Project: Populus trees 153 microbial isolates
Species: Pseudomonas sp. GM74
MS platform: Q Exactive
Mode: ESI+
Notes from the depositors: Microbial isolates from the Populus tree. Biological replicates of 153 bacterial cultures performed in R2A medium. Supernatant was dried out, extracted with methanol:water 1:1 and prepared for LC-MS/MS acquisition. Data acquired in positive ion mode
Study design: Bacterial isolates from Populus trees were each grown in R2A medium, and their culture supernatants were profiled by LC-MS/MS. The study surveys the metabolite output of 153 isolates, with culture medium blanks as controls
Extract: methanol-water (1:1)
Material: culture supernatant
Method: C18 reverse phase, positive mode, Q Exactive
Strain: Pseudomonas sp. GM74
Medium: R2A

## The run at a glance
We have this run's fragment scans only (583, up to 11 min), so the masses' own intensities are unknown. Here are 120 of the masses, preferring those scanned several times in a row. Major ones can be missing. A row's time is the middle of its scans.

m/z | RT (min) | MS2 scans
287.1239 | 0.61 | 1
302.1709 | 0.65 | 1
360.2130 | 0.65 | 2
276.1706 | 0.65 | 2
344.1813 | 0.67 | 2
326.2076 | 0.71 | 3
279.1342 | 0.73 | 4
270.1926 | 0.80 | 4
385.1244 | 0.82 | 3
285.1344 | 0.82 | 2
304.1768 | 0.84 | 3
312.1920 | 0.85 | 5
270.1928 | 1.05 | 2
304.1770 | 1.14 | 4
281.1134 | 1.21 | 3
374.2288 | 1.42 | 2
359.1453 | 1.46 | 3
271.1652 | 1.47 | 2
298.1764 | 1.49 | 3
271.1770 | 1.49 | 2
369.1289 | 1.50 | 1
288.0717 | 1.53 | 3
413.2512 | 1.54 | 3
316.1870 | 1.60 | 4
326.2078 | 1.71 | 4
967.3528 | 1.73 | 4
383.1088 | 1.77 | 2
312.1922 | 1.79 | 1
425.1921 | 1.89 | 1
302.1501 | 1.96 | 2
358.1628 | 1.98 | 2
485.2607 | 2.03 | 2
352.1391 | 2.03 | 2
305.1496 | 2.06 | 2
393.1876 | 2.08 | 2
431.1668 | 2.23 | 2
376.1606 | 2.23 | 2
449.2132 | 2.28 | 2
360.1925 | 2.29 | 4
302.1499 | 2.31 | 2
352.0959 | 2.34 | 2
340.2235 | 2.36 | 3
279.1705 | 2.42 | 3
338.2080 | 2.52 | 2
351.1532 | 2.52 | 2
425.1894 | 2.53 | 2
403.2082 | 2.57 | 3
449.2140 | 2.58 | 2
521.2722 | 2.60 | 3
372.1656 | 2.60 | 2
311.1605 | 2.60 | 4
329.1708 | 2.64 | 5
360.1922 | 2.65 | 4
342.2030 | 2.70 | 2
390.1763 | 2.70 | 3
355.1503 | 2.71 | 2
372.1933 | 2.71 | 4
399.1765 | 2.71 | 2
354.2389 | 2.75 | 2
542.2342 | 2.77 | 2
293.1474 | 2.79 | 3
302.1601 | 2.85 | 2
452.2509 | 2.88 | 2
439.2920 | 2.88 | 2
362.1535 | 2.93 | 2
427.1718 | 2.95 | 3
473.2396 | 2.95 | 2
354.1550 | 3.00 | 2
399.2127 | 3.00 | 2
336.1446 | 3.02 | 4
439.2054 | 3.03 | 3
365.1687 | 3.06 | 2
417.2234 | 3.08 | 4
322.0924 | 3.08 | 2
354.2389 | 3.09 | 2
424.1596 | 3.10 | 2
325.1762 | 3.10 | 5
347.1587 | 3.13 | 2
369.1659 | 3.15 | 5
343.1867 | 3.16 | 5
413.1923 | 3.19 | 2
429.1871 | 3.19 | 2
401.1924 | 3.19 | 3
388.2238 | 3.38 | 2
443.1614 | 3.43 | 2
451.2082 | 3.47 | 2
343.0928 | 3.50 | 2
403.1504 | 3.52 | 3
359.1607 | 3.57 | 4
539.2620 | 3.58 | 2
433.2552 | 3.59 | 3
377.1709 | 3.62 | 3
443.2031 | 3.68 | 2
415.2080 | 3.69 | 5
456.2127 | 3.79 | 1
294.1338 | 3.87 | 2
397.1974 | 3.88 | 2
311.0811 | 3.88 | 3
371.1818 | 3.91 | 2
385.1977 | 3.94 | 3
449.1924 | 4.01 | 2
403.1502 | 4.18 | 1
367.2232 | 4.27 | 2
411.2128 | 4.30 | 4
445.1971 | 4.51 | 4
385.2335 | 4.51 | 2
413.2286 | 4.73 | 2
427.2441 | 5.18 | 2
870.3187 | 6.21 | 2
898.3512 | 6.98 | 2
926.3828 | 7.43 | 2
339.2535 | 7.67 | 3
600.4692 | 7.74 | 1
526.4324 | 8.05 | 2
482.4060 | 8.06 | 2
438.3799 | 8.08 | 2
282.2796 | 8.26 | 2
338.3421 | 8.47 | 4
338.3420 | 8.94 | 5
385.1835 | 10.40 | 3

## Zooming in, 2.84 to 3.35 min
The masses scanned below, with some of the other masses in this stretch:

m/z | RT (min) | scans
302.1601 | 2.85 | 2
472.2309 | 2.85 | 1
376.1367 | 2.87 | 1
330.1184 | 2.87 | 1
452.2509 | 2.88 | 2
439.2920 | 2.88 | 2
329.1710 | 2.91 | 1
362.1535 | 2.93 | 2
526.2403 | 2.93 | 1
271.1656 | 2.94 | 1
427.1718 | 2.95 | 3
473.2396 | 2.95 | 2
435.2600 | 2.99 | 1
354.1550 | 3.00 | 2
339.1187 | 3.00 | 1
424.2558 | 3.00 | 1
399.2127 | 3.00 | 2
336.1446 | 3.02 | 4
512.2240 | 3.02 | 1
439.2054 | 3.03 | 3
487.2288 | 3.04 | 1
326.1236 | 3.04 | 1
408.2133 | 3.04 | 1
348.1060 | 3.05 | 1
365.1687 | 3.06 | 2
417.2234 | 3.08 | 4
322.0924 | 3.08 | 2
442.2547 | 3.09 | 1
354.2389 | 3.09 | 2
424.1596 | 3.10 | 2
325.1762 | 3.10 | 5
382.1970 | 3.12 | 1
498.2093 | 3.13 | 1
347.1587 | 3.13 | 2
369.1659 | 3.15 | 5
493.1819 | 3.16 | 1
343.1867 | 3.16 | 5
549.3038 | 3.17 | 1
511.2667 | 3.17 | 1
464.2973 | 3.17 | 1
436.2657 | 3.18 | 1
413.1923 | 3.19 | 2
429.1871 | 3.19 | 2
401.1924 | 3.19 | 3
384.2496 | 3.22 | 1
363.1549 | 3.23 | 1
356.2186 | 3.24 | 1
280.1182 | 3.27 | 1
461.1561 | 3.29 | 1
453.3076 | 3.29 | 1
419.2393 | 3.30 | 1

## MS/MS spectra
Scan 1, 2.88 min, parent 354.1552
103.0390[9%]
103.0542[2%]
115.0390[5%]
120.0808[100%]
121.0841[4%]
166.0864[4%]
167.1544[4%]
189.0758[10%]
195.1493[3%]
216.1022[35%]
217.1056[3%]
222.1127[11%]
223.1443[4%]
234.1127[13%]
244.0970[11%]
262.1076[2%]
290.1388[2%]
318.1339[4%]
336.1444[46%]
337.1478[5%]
Likely formula C17H23NO7 ([M+H]+, ion C17H24NO7+). Likely class: Carboxylic acids and derivatives.
Peaks:
- m/z 103.0390 C4H7O3+
- m/z 115.0390 C5H7O3+
- m/z 120.0808 C8H10N+
- m/z 189.0758 C8H13O5+ loss of C9H11NO2
- m/z 216.1022 C13H14NO2+ loss of C4H10O5
- m/z 222.1127 C12H16NO3+ loss of C5H8O4
- m/z 234.1127 C13H16NO3+ loss of C4H8O4
- m/z 244.0970 C14H14NO3+
- m/z 318.1339 C17H20NO5+ loss of 2 H2O
- m/z 336.1444 C17H22NO6+ loss of H2O

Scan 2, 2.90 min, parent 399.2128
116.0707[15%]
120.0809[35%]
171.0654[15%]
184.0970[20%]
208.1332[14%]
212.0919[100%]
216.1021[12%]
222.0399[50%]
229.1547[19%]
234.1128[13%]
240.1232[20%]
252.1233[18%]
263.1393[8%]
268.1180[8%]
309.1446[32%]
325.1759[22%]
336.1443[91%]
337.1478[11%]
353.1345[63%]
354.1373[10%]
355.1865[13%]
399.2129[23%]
Tentative composition C19H31N2O7+.
Peaks:
- m/z 116.0707 C5H10NO2+
- m/z 120.0809 C8H10N+
- m/z 171.0654 C8H11O4+
- m/z 184.0970 C9H14NO3+
- m/z 208.1332 C12H18NO2+ loss of C7H13NO5
- m/z 212.0919 C10H14NO4+ loss of C9H17NO3
- m/z 216.1021 C13H14NO2+
- m/z 229.1547 C11H21N2O3+ loss of C8H10O4
- m/z 234.1128 C13H16NO3+ loss of C6H15NO4
- m/z 240.1232 C12H18NO4+ loss of C7H13NO3
- m/z 252.1233 C13H18NO4+ loss of C6H13NO3
- m/z 263.1393 C14H19N2O3+ loss of C5H12O4
- m/z 268.1180 C13H18NO5+ loss of C6H13NO2
- m/z 309.1446 C15H21N2O5+ loss of C4H10O2
- m/z 325.1759 C16H25N2O5+ loss of C3H6O2
- m/z 336.1443 C17H22NO6+
- m/z 355.1865 C17H27N2O6+ loss of C2H4O
- m/z 399.2129 C19H31N2O7+ (precursor)

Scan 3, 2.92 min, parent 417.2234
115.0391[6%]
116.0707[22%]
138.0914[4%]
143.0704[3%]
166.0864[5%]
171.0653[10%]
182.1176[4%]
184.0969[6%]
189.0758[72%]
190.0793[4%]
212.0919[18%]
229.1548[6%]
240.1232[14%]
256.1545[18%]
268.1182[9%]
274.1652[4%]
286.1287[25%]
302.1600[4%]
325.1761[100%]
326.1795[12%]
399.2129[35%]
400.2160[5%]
Likely formula C19H32N2O8 ([M+H]+, ion C19H33N2O8+).
Peaks:
- m/z 115.0391 C5H7O3+
- m/z 116.0707 C5H10NO2+
- m/z 166.0864 C9H12NO2+
- m/z 171.0653 C8H11O4+
- m/z 184.0969 C9H14NO3+
- m/z 189.0758 C8H13O5+
- m/z 212.0919 C10H14NO4+
- m/z 229.1548 C11H21N2O3+ loss of C8H12O5
- m/z 240.1232 C12H18NO4+ loss of C7H15NO4
- m/z 256.1545 C13H22NO4+ loss of C6H11NO4
- m/z 268.1182 C13H18NO5+ loss of C6H15NO3
- m/z 274.1652 C13H24NO5+ loss of C6H9NO3
- m/z 286.1287 C13H20NO6+ loss of C6H13NO2
- m/z 325.1761 C16H25N2O5+ loss of C3H8O3
- m/z 399.2129 C19H31N2O7+ loss of H2O

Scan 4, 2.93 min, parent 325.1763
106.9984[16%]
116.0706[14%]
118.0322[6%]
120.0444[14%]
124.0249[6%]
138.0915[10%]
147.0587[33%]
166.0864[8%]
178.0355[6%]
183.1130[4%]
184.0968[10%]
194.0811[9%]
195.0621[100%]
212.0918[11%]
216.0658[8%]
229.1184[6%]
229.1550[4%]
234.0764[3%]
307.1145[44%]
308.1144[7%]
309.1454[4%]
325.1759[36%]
Ion formula C16H25N2O5+; adduct and structure open. This scan alone may not settle the call. Much of the strong signal is not assigned to this ion.

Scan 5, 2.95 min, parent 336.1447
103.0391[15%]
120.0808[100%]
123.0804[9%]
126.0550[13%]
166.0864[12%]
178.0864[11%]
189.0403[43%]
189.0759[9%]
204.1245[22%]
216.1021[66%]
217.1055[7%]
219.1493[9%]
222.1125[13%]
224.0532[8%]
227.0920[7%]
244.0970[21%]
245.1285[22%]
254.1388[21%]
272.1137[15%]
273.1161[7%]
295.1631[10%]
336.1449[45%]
Elutes with scan 1, and the two masses fit one molecule, C17H23NO7, as [M+H]+ there and [M+H-H2O]+ here. So this ion is probably C17H22NO6+.
Peaks:
- m/z 103.0391 C4H7O3+
- m/z 120.0808 C8H10N+
- m/z 123.0804 C8H11O+
- m/z 126.0550 C6H8NO2+
- m/z 166.0864 C9H12NO2+ loss of C8H10O4
- m/z 178.0864 C10H12NO2+ loss of C7H10O4
- m/z 189.0403 C7H9O6+ loss of C10H13N
- m/z 189.0759 C8H13O5+ loss of C9H9NO
- m/z 216.1021 C13H14NO2+ loss of C4H8O4
- m/z 222.1125 C12H16NO3+ loss of C5H6O3
- m/z 227.0920 C11H15O5+ loss of C6H7NO
- m/z 244.0970 C14H14NO3+ loss of C3H8O3
- m/z 254.1388 C13H20NO4+ loss of C4H2O2
- m/z 272.1137 C12H18NO6+ loss of C5H4
- m/z 336.1449 C17H22NO6+ (precursor)

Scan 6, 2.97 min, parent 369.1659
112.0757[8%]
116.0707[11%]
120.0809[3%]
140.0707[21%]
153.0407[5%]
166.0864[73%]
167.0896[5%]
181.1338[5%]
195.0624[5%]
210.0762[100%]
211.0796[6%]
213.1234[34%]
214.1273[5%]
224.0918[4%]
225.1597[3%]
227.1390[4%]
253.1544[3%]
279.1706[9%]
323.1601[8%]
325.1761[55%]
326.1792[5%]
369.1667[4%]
Likely formula C17H24N2O7 ([M+H]+, ion C17H25N2O7+).
Peaks:
- m/z 112.0757 C6H10NO+
- m/z 116.0707 C5H10NO2+
- m/z 140.0707 C7H10NO2+
- m/z 166.0864 C9H12NO2+
- m/z 181.1338 C10H17N2O+ loss of C7H8O6
- m/z 210.0762 C10H12NO4+ loss of C7H13NO3
- m/z 213.1234 C10H17N2O3+ loss of C7H8O4
- m/z 224.0918 C11H14NO4+ loss of C6H11NO3
- m/z 279.1706 C15H23N2O3+ loss of C2H2O4
- m/z 323.1601 C16H23N2O5+ loss of CH2O2
- m/z 325.1761 C16H25N2O5+ loss of CO2
- m/z 369.1667 C17H25N2O7+ (precursor)

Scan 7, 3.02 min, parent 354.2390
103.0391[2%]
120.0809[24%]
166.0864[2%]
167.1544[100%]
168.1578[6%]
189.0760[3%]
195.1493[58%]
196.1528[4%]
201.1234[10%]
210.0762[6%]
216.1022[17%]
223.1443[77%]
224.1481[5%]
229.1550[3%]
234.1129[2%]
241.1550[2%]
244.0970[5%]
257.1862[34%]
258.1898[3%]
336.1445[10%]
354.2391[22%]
Likely formula C18H31N3O4 ([M+H]+, ion C18H32N3O4+).
Peaks:
- m/z 120.0809 C8H10N+
- m/z 167.1544 C10H19N2+ loss of C8H13NO4
- m/z 195.1493 C11H19N2O+ loss of C7H13NO3
- m/z 201.1234 C9H17N2O3+ loss of C9H15NO
- m/z 210.0762 C10H12NO4+ loss of C8H20N2
- m/z 223.1443 C12H19N2O2+ loss of C6H13NO2
- m/z 257.1862 C13H25N2O3+ loss of C5H7NO
- m/z 354.2391 C18H32N3O4+ (precursor)

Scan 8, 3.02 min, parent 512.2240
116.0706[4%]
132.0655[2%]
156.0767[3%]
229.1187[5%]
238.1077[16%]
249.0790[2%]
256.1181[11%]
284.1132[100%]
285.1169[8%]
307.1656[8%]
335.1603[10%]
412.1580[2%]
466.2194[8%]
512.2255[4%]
Tentative composition C23H34N3O10+. This ion alone may not settle the call.
Peaks:
- m/z 229.1187 C10H17N2O4+
- m/z 238.1077 C12H16NO4+
- m/z 256.1181 C12H18NO5+
- m/z 284.1132 C13H18NO6+
- m/z 307.1656 C16H23N2O4+
- m/z 335.1603 C17H23N2O5+ loss of C6H11NO5
- m/z 466.2194 C22H32N3O8+ loss of CH2O2
- m/z 512.2255 C23H34N3O10+ (precursor)

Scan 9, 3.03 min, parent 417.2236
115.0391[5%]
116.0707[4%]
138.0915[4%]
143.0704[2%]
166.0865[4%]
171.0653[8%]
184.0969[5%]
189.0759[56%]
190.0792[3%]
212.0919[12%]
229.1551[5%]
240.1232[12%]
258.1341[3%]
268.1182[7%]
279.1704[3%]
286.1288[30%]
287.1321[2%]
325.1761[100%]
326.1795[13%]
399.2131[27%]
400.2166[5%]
Likely formula C19H32N2O8 ([M+H]+, ion C19H33N2O8+). Likely class: Carboxylic acids and derivatives.
Peaks:
- m/z 115.0391 C5H7O3+
- m/z 166.0865 C9H12NO2+
- m/z 171.0653 C8H11O4+
- m/z 184.0969 C9H14NO3+
- m/z 189.0759 C8H13O5+
- m/z 212.0919 C10H14NO4+
- m/z 229.1551 C11H21N2O3+ loss of C8H12O5
- m/z 240.1232 C12H18NO4+ loss of C7H15NO4
- m/z 268.1182 C13H18NO5+ loss of C6H15NO3
- m/z 286.1288 C13H20NO6+ loss of C6H13NO2
- m/z 325.1761 C16H25N2O5+ loss of C3H8O3
- m/z 399.2131 C19H31N2O7+ loss of H2O

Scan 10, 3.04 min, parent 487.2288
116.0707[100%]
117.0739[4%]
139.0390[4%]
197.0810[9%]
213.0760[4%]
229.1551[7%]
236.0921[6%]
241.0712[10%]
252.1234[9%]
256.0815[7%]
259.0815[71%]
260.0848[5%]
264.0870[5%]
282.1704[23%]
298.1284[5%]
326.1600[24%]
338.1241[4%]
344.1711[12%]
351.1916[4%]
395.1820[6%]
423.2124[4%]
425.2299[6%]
Tentative composition C22H35N2O10+.
Peaks:
- m/z 116.0707 C5H10NO2+
- m/z 139.0390 C7H7O3+
- m/z 197.0810 C10H13O4+
- m/z 213.0760 C10H13O5+
- m/z 229.1551 C11H21N2O3+
- m/z 236.0921 C12H14NO4+
- m/z 241.0712 C11H13O6+
- m/z 252.1234 C13H18NO4+
- m/z 256.0815 C11H14NO6+
- m/z 259.0815 C11H15O7+
- m/z 264.0870 C13H14NO5+
- m/z 282.1704 C15H24NO4+
- m/z 298.1284 C14H20NO6+ loss of C8H15NO4
- m/z 326.1600 C16H24NO6+ loss of C6H11NO4
- m/z 338.1241 C16H20NO7+ loss of C6H15NO3
- m/z 344.1711 C16H26NO7+ loss of C6H9NO3
- m/z 351.1916 C18H27N2O5+ loss of C4H8O5
- m/z 395.1820 C19H27N2O7+ loss of C3H8O3
- m/z 423.2124 C21H31N2O7+ loss of CH2O2 + H2O
- m/z 425.2299 C21H33N2O7+ loss of CH2O3

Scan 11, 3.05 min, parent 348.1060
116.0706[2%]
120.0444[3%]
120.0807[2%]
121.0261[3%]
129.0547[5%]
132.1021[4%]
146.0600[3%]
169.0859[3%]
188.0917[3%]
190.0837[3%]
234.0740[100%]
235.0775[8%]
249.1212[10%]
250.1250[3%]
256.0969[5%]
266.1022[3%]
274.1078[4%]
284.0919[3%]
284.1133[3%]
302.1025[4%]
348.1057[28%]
Likely formula C15H19NO7 ([M+Na]+, ion C15H19NNaO7+). This ion alone may not settle the call.
Peaks:
- m/z 129.0547 C6H9O3+
- m/z 132.1021 C6H14NO2+
- m/z 234.0740 C10H13NNaO4+ loss of C5H6O3
- m/z 256.0969 C15H14NO3+
- m/z 348.1057 C15H19NNaO7+ (precursor)

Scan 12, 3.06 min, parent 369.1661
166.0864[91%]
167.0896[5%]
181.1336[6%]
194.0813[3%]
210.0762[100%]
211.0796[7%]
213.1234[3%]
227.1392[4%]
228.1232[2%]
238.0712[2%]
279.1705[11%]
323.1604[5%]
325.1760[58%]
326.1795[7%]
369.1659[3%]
Likely formula C17H24N2O7 ([M+H]+, ion C17H25N2O7+). Likely class: Carboxylic acids and derivatives.
Peaks:
- m/z 166.0864 C9H12NO2+
- m/z 181.1336 C10H17N2O+ loss of C7H8O6
- m/z 210.0762 C10H12NO4+ loss of C7H13NO3
- m/z 279.1705 C15H23N2O3+ loss of C2H2O4
- m/z 323.1604 C16H23N2O5+ loss of CH2O2
- m/z 325.1760 C16H25N2O5+ loss of CO2
- m/z 369.1659 C17H25N2O7+ (precursor)

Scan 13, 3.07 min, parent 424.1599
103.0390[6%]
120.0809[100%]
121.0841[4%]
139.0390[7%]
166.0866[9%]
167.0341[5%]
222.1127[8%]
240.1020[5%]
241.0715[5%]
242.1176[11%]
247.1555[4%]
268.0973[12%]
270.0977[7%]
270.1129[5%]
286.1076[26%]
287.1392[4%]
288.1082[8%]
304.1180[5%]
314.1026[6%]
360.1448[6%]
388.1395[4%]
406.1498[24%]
Ion formula C20H26NO9+; adduct and structure open.
Peaks:
- m/z 103.0390 C4H7O3+
- m/z 120.0809 C8H10N+
- m/z 139.0390 C7H7O3+
- m/z 166.0866 C9H12NO2+
- m/z 167.0341 C8H7O4+
- m/z 222.1127 C12H16NO3+
- m/z 240.1020 C15H14NO2+ loss of C5H12O7
- m/z 241.0715 C11H13O6+ loss of C9H13NO3
- m/z 242.1176 C15H16NO2+ loss of C5H10O7
- m/z 270.0977 C12H16NO6+ loss of C8H10O3
- m/z 270.1129 C16H16NO3+ loss of C4H10O6
- m/z 286.1076 C16H16NO4+ loss of C4H10O5
- m/z 288.1082 C12H18NO7+ loss of C8H8O2
- m/z 304.1180 C16H18NO5+ loss of C4H8O4
- m/z 314.1026 C17H16NO5+
- m/z 360.1448 C19H22NO6+ loss of CH2O2 + H2O
- m/z 388.1395 C20H22NO7+ loss of 2 H2O
- m/z 406.1498 C20H24NO8+ loss of H2O

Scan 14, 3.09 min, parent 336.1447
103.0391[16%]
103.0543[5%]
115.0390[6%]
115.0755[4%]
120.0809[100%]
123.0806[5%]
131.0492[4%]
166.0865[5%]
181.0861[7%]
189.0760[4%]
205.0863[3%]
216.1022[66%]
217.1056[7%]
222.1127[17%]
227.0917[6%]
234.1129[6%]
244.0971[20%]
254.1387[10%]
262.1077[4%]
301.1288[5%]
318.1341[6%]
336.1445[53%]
This mass peaks at the same time as that of scan 1, and the two masses fit one molecule, C17H23NO7, as [M+H]+ there and [M+H-H2O]+ here. That would make the ion C17H22NO6+.
Peaks:
- m/z 103.0391 C4H7O3+
- m/z 103.0543 C8H7+
- m/z 115.0390 C5H7O3+
- m/z 115.0755 C6H11O2+
- m/z 120.0809 C8H10N+
- m/z 123.0806 C8H11O+
- m/z 166.0865 C9H12NO2+ loss of C8H10O4
- m/z 181.0861 C10H13O3+ loss of C7H9NO3
- m/z 216.1022 C13H14NO2+ loss of C4H8O4
- m/z 222.1127 C12H16NO3+ loss of C5H6O3
- m/z 227.0917 C11H15O5+ loss of C6H7NO
- m/z 234.1129 C13H16NO3+ loss of C4H6O3
- m/z 244.0971 C14H14NO3+ loss of C3H8O3
- m/z 254.1387 C13H20NO4+ loss of C4H2O2
- m/z 262.1077 C14H16NO4+ loss of C3H6O2
- m/z 318.1341 C17H20NO5+ loss of H2O
- m/z 336.1445 C17H22NO6+ (precursor)

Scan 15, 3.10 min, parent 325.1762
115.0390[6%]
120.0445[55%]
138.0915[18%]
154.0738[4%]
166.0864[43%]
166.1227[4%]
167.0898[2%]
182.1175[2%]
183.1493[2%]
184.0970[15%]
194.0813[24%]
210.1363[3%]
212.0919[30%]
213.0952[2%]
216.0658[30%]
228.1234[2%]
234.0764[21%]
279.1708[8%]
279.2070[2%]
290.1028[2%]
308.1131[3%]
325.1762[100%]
Tentative composition C16H25N2O5+. This scan alone may not settle the call.
Peaks:
- m/z 115.0390 C5H7O3+
- m/z 120.0445 C7H6NO+
- m/z 138.0915 C8H12NO+ loss of C8H13NO4
- m/z 166.0864 C9H12NO2+ loss of C7H13NO3
- m/z 166.1227 C10H16NO+ loss of C6H9NO4
- m/z 184.0970 C9H14NO3+ loss of C7H11NO2
- m/z 194.0813 C10H12NO3+ loss of C6H13NO2
- m/z 212.0919 C10H14NO4+ loss of C6H11NO
- m/z 279.1708 C15H23N2O3+ loss of CH2O2
- m/z 325.1762 C16H25N2O5+ (precursor)

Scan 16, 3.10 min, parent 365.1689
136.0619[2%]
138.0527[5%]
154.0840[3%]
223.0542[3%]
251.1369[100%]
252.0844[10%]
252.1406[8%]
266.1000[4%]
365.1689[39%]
Likely formula C16H26N2O6 ([M+Na]+, ion C16H26N2NaO6+).
Peaks:
- m/z 138.0527 C5H9NNaO2+
- m/z 251.1369 C11H20N2NaO3+ loss of C5H6O3
- m/z 252.0844 C10H15NNaO5+ loss of C6H11NO
- m/z 266.1000 C11H17NNaO5+ loss of C5H9NO
- m/z 365.1689 C16H26N2NaO6+ (precursor)

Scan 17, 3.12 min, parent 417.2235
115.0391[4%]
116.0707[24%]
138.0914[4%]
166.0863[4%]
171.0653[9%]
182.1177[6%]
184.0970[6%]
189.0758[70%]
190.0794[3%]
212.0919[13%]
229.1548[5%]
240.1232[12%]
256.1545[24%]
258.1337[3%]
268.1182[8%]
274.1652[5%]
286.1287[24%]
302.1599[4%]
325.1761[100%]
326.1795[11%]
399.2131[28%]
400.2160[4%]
Likely formula C19H32N2O8 ([M+H]+, ion C19H33N2O8+).
Peaks:
- m/z 116.0707 C5H10NO2+
- m/z 138.0914 C8H12NO+
- m/z 166.0863 C9H12NO2+
- m/z 171.0653 C8H11O4+
- m/z 182.1177 C10H16NO2+
- m/z 184.0970 C9H14NO3+
- m/z 189.0758 C8H13O5+
- m/z 212.0919 C10H14NO4+
- m/z 229.1548 C11H21N2O3+ loss of C8H12O5
- m/z 240.1232 C12H18NO4+ loss of C7H15NO4
- m/z 256.1545 C13H22NO4+ loss of C6H11NO4
- m/z 268.1182 C13H18NO5+ loss of C6H15NO3
- m/z 274.1652 C13H24NO5+ loss of C6H9NO3
- m/z 286.1287 C13H20NO6+ loss of C6H13NO2
- m/z 302.1599 C14H24NO6+ loss of C5H9NO2
- m/z 325.1761 C16H25N2O5+ loss of C3H8O3
- m/z 399.2131 C19H31N2O7+ loss of H2O

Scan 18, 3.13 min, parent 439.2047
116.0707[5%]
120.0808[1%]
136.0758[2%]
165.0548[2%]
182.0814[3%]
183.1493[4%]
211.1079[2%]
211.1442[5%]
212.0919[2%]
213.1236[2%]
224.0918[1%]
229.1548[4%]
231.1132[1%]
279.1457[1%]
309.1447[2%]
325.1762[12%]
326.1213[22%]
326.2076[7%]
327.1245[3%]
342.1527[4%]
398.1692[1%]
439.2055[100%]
This mass peaks at the same time as that of scan 3, and together they fit one molecule, C19H32N2O8, as [M+H]+ there and [M+Na]+ here. That would make the ion C19H32N2NaO8+.
Peaks:
- m/z 116.0707 C5H10NO2+
- m/z 120.0808 C8H10N+
- m/z 136.0758 C8H10NO+
- m/z 165.0548 C9H9O3+
- m/z 182.0814 C9H12NO3+
- m/z 183.1493 C10H19N2O+
- m/z 211.1079 C10H15N2O3+
- m/z 211.1442 C11H19N2O2+
- m/z 212.0919 C10H14NO4+
- m/z 213.1236 C10H17N2O3+
- m/z 224.0918 C11H14NO4+
- m/z 229.1548 C11H21N2O3+
- m/z 231.1132 C13H15N2O2+
- m/z 309.1447 C15H21N2O5+
- m/z 325.1762 C16H25N2O5+ loss of C3H7NaO3
- m/z 326.1213 C13H21NNaO7+ loss of C6H11NO
- m/z 342.1527 C14H25NNaO7+ loss of C5H7NO
- m/z 439.2055 C19H32N2NaO8+ (precursor)

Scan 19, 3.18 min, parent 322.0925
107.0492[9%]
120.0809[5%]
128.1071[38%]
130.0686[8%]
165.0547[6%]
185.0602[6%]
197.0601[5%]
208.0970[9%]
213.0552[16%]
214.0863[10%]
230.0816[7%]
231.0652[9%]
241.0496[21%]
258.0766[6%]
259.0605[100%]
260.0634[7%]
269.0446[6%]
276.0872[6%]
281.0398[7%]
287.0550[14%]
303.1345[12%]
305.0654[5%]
Ion formula C15H16NO7+; adduct and structure open.
Peaks:
- m/z 107.0492 C7H7O+
- m/z 120.0809 C8H10N+
- m/z 165.0547 C9H9O3+ loss of C6H7NO4
- m/z 185.0602 C12H9O2+ loss of C3H7NO5
- m/z 197.0601 C13H9O2+ loss of C2H7NO5
- m/z 208.0970 C11H14NO3+ loss of C4H2O4
- m/z 213.0552 C13H9O3+ loss of C2H7NO4
- m/z 214.0863 C13H12NO2+ loss of C2H4O5
- m/z 230.0816 C13H12NO3+ loss of C2H4O4
- m/z 231.0652 C13H11O4+ loss of C2H5NO3
- m/z 241.0496 C14H9O4+
- m/z 258.0766 C14H12NO4+ loss of CH2O2 + H2O
- m/z 259.0605 C14H11O5+ loss of CH5NO2
- m/z 269.0446 C15H9O5+ loss of 2 H2O + NH3
- m/z 276.0872 C14H14NO5+ loss of CH2O2
- m/z 287.0550 C15H11O6+ loss of H2O + NH3
- m/z 305.0654 C15H13O7+ loss of NH3

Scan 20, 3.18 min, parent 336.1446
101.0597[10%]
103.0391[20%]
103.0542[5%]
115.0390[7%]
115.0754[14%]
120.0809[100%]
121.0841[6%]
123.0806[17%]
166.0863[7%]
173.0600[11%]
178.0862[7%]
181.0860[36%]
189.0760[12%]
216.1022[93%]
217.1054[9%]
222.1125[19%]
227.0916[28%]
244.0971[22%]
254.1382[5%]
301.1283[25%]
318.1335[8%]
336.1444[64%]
This mass peaks at the same time as that of scan 1, and the two masses fit one molecule, C17H23NO7, as [M+H]+ there and [M+H-H2O]+ here. So this ion is probably C17H22NO6+.
Peaks:
- m/z 101.0597 C5H9O2+
- m/z 103.0391 C4H7O3+
- m/z 103.0542 C8H7+
- m/z 115.0390 C5H7O3+
- m/z 115.0754 C6H11O2+
- m/z 120.0809 C8H10N+
- m/z 123.0806 C8H11O+
- m/z 166.0863 C9H12NO2+ loss of C8H10O4
- m/z 173.0600 C11H9O2+ loss of C6H13NO4
- m/z 178.0862 C10H12NO2+ loss of C7H10O4
- m/z 181.0860 C10H13O3+ loss of C7H9NO3
- m/z 189.0760 C8H13O5+ loss of C9H9NO
- m/z 216.1022 C13H14NO2+ loss of C4H8O4
- m/z 222.1125 C12H16NO3+ loss of C5H6O3
- m/z 227.0916 C11H15O5+ loss of C6H7NO
- m/z 244.0971 C14H14NO3+ loss of C3H8O3
- m/z 254.1382 C13H20NO4+ loss of C4H2O2
- m/z 318.1335 C17H20NO5+ loss of H2O
- m/z 336.1444 C17H22NO6+ (precursor)

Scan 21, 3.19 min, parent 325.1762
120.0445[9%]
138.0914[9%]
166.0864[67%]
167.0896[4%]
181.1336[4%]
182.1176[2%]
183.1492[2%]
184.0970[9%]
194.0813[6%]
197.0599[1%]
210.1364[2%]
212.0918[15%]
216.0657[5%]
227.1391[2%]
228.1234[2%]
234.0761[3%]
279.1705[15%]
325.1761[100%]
Tentative composition C16H25N2O5+.
Peaks:
- m/z 120.0445 C7H6NO+
- m/z 138.0914 C8H12NO+ loss of C8H13NO4
- m/z 166.0864 C9H12NO2+ loss of C7H13NO3
- m/z 181.1336 C10H17N2O+ loss of C6H8O4
- m/z 184.0970 C9H14NO3+ loss of C7H11NO2
- m/z 194.0813 C10H12NO3+ loss of C6H13NO2
- m/z 212.0918 C10H14NO4+ loss of C6H11NO
- m/z 279.1705 C15H23N2O3+ loss of CH2O2
- m/z 325.1761 C16H25N2O5+ (precursor)

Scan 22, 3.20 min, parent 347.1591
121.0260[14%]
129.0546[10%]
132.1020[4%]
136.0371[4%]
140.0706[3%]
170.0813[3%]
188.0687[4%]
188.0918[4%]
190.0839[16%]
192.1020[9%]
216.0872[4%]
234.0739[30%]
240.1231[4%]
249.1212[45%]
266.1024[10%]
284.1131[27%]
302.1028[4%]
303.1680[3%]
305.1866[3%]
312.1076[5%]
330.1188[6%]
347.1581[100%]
Likely formula C16H24N2O5 ([M+Na]+, ion C16H24N2NaO5+). This scan alone may not settle the call.
Peaks:
- m/z 121.0260 C5H6NaO2+
- m/z 129.0546 C6H9O3+
- m/z 132.1020 C6H14NO2+
- m/z 136.0371 C5H7NNaO2+
- m/z 140.0706 C7H10NO2+
- m/z 170.0813 C8H12NO3+ loss of C8H12NNaO2
- m/z 188.0687 C9H11NNaO2+ loss of C7H13NO3
- m/z 188.0918 C8H14NO4+ loss of C8H10NNaO
- m/z 190.0839 C9H13NNaO2+ loss of C7H11NO3
- m/z 192.1020 C11H14NO2+ loss of C5H10NNaO3
- m/z 216.0872 C9H14NO5+ loss of C7H10NNa
- m/z 234.0739 C10H13NNaO4+ loss of C6H11NO
- m/z 240.1231 C12H18NO4+ loss of C4H6NNaO
- m/z 249.1212 C11H18N2NaO3+ loss of C5H6O2
- m/z 266.1024 C13H16NO5+ loss of C3H8NNa
- m/z 303.1680 C15H24N2NaO3+ loss of CO2
- m/z 347.1581 C16H24N2NaO5+ (precursor)

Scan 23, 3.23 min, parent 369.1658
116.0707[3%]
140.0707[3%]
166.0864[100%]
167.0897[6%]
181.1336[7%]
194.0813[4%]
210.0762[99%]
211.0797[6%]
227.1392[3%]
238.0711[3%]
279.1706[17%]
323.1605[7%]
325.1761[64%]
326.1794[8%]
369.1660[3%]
Likely formula C17H24N2O7 ([M+H]+, ion C17H25N2O7+).
Peaks:
- m/z 166.0864 C9H12NO2+
- m/z 181.1336 C10H17N2O+ loss of C7H8O6
- m/z 210.0762 C10H12NO4+ loss of C7H13NO3
- m/z 279.1706 C15H23N2O3+ loss of C2H2O4
- m/z 323.1605 C16H23N2O5+ loss of CH2O2
- m/z 325.1761 C16H25N2O5+ loss of CO2
- m/z 369.1660 C17H25N2O7+ (precursor)

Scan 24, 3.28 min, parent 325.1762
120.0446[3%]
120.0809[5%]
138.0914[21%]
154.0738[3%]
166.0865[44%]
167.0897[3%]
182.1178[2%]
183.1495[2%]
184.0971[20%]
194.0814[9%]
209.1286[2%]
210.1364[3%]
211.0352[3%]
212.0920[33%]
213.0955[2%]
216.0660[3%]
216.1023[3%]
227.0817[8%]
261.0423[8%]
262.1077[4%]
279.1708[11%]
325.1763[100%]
Elutes with scan 22, and the two masses fit one molecule, C16H24N2O5, as [M+Na]+ there and [M+H]+ here. The ion is then C16H25N2O5+.
Peaks:
- m/z 120.0446 C7H6NO+
- m/z 120.0809 C8H10N+
- m/z 138.0914 C8H12NO+ loss of C8H13NO4
- m/z 166.0865 C9H12NO2+ loss of C7H13NO3
- m/z 182.1178 C10H16NO2+ loss of C6H9NO3
- m/z 183.1495 C10H19N2O+ loss of C6H6O4
- m/z 184.0971 C9H14NO3+ loss of C7H11NO2
- m/z 194.0814 C10H12NO3+ loss of C6H13NO2
- m/z 209.1286 C11H17N2O2+ loss of C5H8O3
- m/z 211.0352 C8H7N2O5+ loss of C8H18
- m/z 212.0920 C10H14NO4+ loss of C6H11NO
- m/z 216.1023 C13H14NO2+
- m/z 227.0817 C13H11N2O2+
- m/z 262.1077 C14H16NO4+
- m/z 279.1708 C15H23N2O3+ loss of CH2O2
- m/z 325.1763 C16H25N2O5+ (precursor)

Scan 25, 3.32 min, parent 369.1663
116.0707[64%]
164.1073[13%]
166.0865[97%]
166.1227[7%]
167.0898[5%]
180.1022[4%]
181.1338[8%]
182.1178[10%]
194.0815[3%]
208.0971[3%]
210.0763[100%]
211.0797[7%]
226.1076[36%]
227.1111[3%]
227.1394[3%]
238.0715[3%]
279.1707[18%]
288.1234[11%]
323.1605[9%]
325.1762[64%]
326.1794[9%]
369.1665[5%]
Likely formula C17H24N2O7 ([M+H]+, ion C17H25N2O7+).
Peaks:
- m/z 116.0707 C5H10NO2+
- m/z 164.1073 C10H14NO+
- m/z 166.0865 C9H12NO2+
- m/z 166.1227 C10H16NO+
- m/z 180.1022 C10H14NO2+ loss of C7H11NO5
- m/z 181.1338 C10H17N2O+ loss of C7H8O6
- m/z 182.1178 C10H16NO2+ loss of C7H9NO5
- m/z 210.0763 C10H12NO4+ loss of C7H13NO3
- m/z 226.1076 C11H16NO4+ loss of C6H9NO3
- m/z 279.1707 C15H23N2O3+ loss of C2H2O4
- m/z 288.1234 C16H18NO4+
- m/z 323.1605 C16H23N2O5+ loss of CH2O2
- m/z 325.1762 C16H25N2O5+ loss of CO2
- m/z 369.1665 C17H25N2O7+ (precursor)

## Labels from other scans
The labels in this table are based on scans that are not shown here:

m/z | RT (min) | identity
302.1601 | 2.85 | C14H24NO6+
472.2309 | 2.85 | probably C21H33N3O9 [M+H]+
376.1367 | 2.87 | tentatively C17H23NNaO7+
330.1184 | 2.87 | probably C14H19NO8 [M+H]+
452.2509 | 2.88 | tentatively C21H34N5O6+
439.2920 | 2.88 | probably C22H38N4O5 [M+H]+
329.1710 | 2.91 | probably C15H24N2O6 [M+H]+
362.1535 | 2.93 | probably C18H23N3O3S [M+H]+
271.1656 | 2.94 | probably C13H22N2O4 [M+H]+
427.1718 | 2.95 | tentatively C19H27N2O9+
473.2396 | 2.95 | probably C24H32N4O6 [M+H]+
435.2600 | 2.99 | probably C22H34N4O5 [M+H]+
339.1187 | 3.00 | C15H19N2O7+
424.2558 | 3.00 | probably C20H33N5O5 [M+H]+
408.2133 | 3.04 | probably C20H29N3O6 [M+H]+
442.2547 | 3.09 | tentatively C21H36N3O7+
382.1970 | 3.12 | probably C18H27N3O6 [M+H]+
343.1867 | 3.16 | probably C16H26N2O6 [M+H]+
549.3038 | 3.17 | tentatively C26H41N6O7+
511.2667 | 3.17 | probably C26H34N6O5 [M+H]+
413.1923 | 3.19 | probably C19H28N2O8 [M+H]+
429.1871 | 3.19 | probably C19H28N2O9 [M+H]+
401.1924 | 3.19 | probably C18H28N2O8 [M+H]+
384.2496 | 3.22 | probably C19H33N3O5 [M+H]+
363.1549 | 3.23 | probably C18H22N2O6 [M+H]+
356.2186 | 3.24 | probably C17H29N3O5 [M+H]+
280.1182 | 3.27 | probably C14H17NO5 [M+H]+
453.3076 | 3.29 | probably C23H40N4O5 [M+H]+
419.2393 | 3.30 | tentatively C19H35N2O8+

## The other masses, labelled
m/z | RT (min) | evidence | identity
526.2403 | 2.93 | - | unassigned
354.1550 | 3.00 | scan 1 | probably C17H23NO7 [M+H]+
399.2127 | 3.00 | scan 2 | tentatively C19H31N2O7+
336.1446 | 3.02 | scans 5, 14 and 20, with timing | probably [M+H-H2O]+ of the molecule that gives 354.1550 (C17H23NO7)
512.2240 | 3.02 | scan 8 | tentatively C23H34N3O10+
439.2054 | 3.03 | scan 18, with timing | probably [M+Na]+ of the molecule that gives 417.2234 (C19H32N2O8)
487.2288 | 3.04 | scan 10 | tentatively C22H35N2O10+
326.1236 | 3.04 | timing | probably [M+H]+ of the molecule that gives 348.1060 (C15H19NO7)
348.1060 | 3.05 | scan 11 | probably C15H19NO7 [M+Na]+
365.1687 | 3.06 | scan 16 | probably C16H26N2O6 [M+Na]+
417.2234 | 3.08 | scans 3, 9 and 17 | probably C19H32N2O8 [M+H]+
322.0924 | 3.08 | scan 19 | C15H16NO7+
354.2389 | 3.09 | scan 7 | probably C18H31N3O4 [M+H]+
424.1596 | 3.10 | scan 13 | C20H26NO9+
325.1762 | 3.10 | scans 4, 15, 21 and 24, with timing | probably [M+H-H2O]+ of the molecule that gives 343.1867 (C16H26N2O6)
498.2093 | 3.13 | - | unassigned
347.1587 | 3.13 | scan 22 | probably C16H24N2O5 [M+Na]+
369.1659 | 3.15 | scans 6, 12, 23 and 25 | probably C17H24N2O7 [M+H]+
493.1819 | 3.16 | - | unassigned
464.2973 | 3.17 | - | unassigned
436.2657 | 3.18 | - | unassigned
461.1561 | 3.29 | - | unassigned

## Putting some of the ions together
- At 3.00 min, 2 masses probably come from one molecule, C17H23NO7: 354.1550 [M+H]+ and 336.1446 [M+H-H2O]+.
- At 3.05 min, 2 masses probably come from one molecule, C15H19NO7: 348.1060 [M+Na]+ and 326.1236 [M+H]+.
- At 3.08 min, 2 masses probably come from one molecule, C19H32N2O8: 417.2234 [M+H]+ and 439.2054 [M+Na]+.
- At 3.16 min, 2 masses probably come from one molecule, C16H26N2O6: 343.1867 [M+H]+ and 325.1762 [M+H-H2O]+.